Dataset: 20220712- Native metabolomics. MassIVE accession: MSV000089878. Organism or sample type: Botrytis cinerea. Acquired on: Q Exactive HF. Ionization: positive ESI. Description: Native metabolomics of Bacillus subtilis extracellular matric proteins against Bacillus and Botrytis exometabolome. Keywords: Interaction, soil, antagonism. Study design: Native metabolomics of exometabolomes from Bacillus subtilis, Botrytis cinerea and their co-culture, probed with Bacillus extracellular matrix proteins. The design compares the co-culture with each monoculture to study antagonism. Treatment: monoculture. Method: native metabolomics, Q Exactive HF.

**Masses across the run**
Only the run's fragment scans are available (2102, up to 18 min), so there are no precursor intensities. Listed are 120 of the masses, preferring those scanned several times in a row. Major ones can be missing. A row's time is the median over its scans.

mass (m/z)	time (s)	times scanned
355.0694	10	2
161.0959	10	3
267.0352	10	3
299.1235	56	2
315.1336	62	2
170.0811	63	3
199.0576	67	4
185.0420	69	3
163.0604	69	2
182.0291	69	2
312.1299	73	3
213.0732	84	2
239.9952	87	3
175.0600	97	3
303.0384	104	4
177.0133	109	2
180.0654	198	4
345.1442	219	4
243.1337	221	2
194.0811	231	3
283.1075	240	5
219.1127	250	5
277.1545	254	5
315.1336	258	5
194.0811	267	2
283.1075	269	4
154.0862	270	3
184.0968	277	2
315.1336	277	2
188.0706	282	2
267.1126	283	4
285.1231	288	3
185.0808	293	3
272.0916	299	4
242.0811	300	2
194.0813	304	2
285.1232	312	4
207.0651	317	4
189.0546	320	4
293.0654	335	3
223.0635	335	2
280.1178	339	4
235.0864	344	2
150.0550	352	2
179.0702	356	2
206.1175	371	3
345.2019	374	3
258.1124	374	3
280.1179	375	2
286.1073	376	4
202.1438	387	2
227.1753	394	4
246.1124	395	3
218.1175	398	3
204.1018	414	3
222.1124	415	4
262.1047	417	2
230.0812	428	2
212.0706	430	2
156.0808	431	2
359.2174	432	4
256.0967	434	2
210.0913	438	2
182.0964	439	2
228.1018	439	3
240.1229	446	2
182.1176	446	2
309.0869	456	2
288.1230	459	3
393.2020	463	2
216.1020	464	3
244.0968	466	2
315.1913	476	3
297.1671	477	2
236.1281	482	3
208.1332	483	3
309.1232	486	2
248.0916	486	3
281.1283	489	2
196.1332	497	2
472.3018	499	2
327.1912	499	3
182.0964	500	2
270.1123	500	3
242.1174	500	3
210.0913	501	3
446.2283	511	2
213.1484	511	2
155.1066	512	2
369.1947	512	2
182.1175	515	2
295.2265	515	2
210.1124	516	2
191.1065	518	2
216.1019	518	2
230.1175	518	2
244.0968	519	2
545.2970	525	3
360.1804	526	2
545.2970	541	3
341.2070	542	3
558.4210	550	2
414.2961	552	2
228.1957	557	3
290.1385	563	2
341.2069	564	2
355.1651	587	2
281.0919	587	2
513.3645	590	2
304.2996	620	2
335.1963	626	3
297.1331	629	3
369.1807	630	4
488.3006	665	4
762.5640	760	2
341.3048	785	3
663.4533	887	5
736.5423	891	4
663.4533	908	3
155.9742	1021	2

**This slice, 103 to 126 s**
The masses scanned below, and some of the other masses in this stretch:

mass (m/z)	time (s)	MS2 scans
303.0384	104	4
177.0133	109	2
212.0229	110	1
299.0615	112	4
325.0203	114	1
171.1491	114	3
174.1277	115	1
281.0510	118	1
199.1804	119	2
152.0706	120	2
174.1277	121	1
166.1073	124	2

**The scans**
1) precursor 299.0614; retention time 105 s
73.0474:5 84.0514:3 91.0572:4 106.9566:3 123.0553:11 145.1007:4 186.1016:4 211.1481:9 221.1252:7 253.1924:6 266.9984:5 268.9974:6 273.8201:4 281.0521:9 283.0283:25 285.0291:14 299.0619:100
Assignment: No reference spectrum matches. Formula: undetermined. Neutral losses: H2O to 281.0521.

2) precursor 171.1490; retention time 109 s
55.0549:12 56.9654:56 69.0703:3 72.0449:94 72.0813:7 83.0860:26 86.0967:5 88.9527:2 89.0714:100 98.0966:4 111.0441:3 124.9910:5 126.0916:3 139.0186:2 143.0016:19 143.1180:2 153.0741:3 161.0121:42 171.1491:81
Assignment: Tentatively 3-Cyclohexyl-1,1-dimethylurea, CN(C)C(=O)NC1CCCCC1 (C9H18N2O, [M+H]+). Estimated probability 0.62.
Structure candidates for C9H18N2O [M+H]+, most likely first: 3-Cyclohexyl-1,1-dimethylurea, CN(C)C(=O)NC1CCCCC1 (0.62); not listed (0.38)
Peak formulas, by exact mass: 171.1491 = C9H19N2O+ (precursor); 89.0714 = C3H9N2O+; 86.0967 = C5H12N+; 83.0860 = C6H11+; 72.0813 = C4H10N+; 72.0449 = C3H6NO+; 55.0549 = C4H7+

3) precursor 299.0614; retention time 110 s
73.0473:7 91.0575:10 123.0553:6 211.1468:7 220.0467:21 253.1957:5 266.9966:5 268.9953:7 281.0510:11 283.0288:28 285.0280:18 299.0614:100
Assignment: Reads as metal adduct ion. Estimated probability 0.52.

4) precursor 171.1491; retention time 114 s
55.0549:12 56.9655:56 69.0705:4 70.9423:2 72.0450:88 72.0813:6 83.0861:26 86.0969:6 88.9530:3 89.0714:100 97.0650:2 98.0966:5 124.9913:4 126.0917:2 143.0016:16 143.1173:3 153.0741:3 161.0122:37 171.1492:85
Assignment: Ion C9H19N2O+, likely [M+H]+ of C9H18N2O; structure open. Estimated probability 0.90.
Structure candidates for C9H18N2O [M+H]+, most likely first: 3-Cyclohexyl-1,1-dimethylurea, CN(C)C(=O)NC1CCCCC1 (0.36); not listed (0.64)
Peak formulas, by exact mass: 171.1492 = C9H19N2O+ (precursor); 98.0966 = C6H12N+; 89.0714 = C3H9N2O+; 86.0969 = C5H12N+; 83.0861 = C6H11+; 72.0813 = C4H10N+; 72.0450 = C3H6NO+; 55.0549 = C4H7+

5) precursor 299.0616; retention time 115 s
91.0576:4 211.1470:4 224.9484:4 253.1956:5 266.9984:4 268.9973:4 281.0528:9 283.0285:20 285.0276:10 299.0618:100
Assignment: Reads as metal adduct ion. Estimated probability 0.52.

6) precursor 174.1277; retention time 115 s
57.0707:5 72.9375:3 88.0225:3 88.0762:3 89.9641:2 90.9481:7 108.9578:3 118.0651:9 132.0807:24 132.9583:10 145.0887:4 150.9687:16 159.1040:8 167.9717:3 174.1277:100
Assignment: Tentatively 2,2,4-Trimethyl-1,2-dihydroquinoline, CC1=CC(C)(C)Nc2ccccc21 (C12H15N, [M+H]+). Estimated probability 0.68.
Structure candidates for C12H15N [M+H]+, most likely first: 2,2,4-Trimethyl-1,2-dihydroquinoline, CC1=CC(C)(C)Nc2ccccc21 (0.68); not listed (0.32)
Peak formulas, by exact mass: 174.1277 = C12H16N+ (precursor); 159.1040 = C11H13N+•; 145.0887 = C10H11N+•; 132.0807 = C9H10N+; 118.0651 = C8H8N+; 57.0707 = C4H9+

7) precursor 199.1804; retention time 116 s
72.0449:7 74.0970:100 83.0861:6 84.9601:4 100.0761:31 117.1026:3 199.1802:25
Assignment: Ion C11H23N2O+, likely [M+H]+ of C11H22N2O; structure open. Estimated probability 0.96.
Structure candidates for C11H22N2O [M+H]+, most likely first: 3-cyclohexyl-1,1-diethylurea, CCN(CC)C(=O)NC1CCCCC1 (0.20); not listed (0.80)
Peak formulas, by exact mass: 199.1802 = C11H23N2O+ (precursor); 100.0761 = C5H10NO+; 83.0861 = C6H11+; 74.0970 = C4H12N+; 72.0449 = C3H6NO+

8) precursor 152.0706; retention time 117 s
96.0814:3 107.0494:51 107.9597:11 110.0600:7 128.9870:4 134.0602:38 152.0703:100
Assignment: Composition C8H10NO2+; not identified further. Estimated probability 1.00.
Structure candidates for C8H9NO2 [M+H]+, most likely first: Acetaminophen, CC(=O)Nc1ccc(O)cc1 (0.21); Mandelamide, NC(=O)C(O)c1ccccc1 (0.06); 4-Hydroxyphenylacetamide, NC(=O)Cc1ccc(O)cc1 (0.04); not listed (0.69)
Peak formulas, by exact mass: 152.0703 = C8H10NO2+ (precursor); 134.0602 = C8H8NO+; 110.0600 = C6H8NO+; 107.0494 = C7H7O+; 96.0814 = C6H10N+

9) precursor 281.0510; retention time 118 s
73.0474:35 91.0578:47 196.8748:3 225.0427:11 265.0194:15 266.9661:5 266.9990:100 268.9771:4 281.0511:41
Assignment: Reads as siloxane background ion. Estimated probability 0.95.

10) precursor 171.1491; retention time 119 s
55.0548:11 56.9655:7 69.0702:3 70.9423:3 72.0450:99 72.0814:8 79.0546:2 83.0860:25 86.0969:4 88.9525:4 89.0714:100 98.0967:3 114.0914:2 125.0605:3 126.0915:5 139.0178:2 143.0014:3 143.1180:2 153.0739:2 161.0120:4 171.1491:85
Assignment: Ion C9H19N2O+, likely [M+H]+ of C9H18N2O; structure open. Estimated probability 0.94.
Structure candidates for C9H18N2O [M+H]+, most likely first: 3-Cyclohexyl-1,1-dimethylurea, CN(C)C(=O)NC1CCCCC1 (0.38); not listed (0.62)
Peak formulas, by exact mass: 171.1491 = C9H19N2O+ (precursor); 126.0915 = C7H12NO+; 89.0714 = C3H9N2O+; 86.0969 = C5H12N+; 83.0860 = C6H11+; 72.0814 = C4H10N+; 72.0450 = C3H6NO+; 55.0548 = C4H7+

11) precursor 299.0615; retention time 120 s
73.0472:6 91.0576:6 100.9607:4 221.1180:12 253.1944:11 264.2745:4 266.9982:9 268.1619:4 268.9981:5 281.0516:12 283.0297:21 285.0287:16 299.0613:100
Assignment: Reads as metal adduct ion. Estimated probability 0.52.

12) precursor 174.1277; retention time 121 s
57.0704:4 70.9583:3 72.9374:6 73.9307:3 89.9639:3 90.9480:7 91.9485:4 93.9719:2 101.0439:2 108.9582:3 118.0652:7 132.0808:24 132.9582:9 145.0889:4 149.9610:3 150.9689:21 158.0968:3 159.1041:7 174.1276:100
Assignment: Tentatively 2,2,4-Trimethyl-1,2-dihydroquinoline, CC1=CC(C)(C)Nc2ccccc21 (C12H15N, [M+H]+).

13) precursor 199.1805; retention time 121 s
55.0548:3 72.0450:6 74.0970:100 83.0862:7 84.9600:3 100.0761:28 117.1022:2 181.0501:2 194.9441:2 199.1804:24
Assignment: Ion C11H23N2O+, likely [M+H]+ of C11H22N2O; structure open. Estimated probability 0.96. Likely class: Organic carbonic acids and derivatives.
Structure candidates for C11H22N2O [M+H]+, most likely first: 3-cyclohexyl-1,1-diethylurea, CCN(CC)C(=O)NC1CCCCC1 (0.20); not listed (0.80)
Peak formulas, by exact mass: 199.1804 = C11H23N2O+ (precursor); 100.0761 = C5H10NO+; 83.0862 = C6H11+; 74.0970 = C4H12N+; 72.0450 = C3H6NO+

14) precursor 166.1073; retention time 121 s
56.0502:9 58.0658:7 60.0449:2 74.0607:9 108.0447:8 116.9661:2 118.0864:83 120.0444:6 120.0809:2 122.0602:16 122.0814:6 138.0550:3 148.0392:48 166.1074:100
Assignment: Tentatively 2-hydroxy-N,N-bis(2-hydroxyethyl)ethanamine oxide, [O-][N+](CCO)(CCO)CCO (C6H15NO4, [M+H]+). Estimated probability 0.59.
Structure candidates for C6H15NO4 [M+H]+, most likely first: 2-hydroxy-N,N-bis(2-hydroxyethyl)ethanamine oxide, [O-][N+](CCO)(CCO)CCO (0.59); not listed (0.41)
Peak formulas, by exact mass: 166.1074 = C6H16NO4+ (precursor); 122.0814 = C4H12NO3+; 118.0864 = C5H12NO2+; 74.0607 = C3H8NO+; 58.0658 = C3H8N+; 56.0502 = C3H6N+

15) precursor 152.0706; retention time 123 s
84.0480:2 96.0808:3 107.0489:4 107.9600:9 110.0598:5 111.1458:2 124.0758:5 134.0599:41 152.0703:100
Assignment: Composition C8H10NO2+; not identified further. Estimated probability 1.00.
Peak formulas, by exact mass: 152.0703 = C8H10NO2+ (precursor); 134.0599 = C8H8NO+; 124.0758 = C7H10NO+; 110.0598 = C6H8NO+; 107.0489 = C7H7O+; 96.0808 = C6H10N+

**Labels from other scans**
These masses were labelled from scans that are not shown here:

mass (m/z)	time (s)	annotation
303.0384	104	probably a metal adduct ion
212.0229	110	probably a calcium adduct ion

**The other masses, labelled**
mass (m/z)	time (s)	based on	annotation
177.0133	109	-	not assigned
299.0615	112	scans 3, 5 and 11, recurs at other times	probably a metal adduct ion (perhaps background, or a peak's tail)
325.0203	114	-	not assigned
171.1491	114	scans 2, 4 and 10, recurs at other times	tentatively 3-Cyclohexyl-1,1-dimethylurea, C9H18N2O [M+H]+ (perhaps background, or a peak's tail)
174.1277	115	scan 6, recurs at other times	tentatively 2,2,4-Trimethyl-1,2-dihydroquinoline, C12H15N [M+H]+, usually a lab contaminant (perhaps background, or a peak's tail)
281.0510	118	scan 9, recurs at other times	probably a siloxane background ion (perhaps background, or a peak's tail)
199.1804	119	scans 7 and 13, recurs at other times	probably C11H22N2O [M+H]+ (perhaps background, or a peak's tail)
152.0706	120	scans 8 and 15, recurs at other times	C8H10NO2+ (perhaps background, or a peak's tail)
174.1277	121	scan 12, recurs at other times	tentatively 2,2,4-Trimethyl-1,2-dihydroquinoline, C12H15N [M+H]+, usually a lab contaminant (perhaps background, or a peak's tail)
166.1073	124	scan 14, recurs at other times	tentatively 2-hydroxy-N,N-bis(2-hydroxyethyl)ethanamine oxide, C6H15NO4 [M+H]+, usually a lab contaminant (perhaps background, or a peak's tail)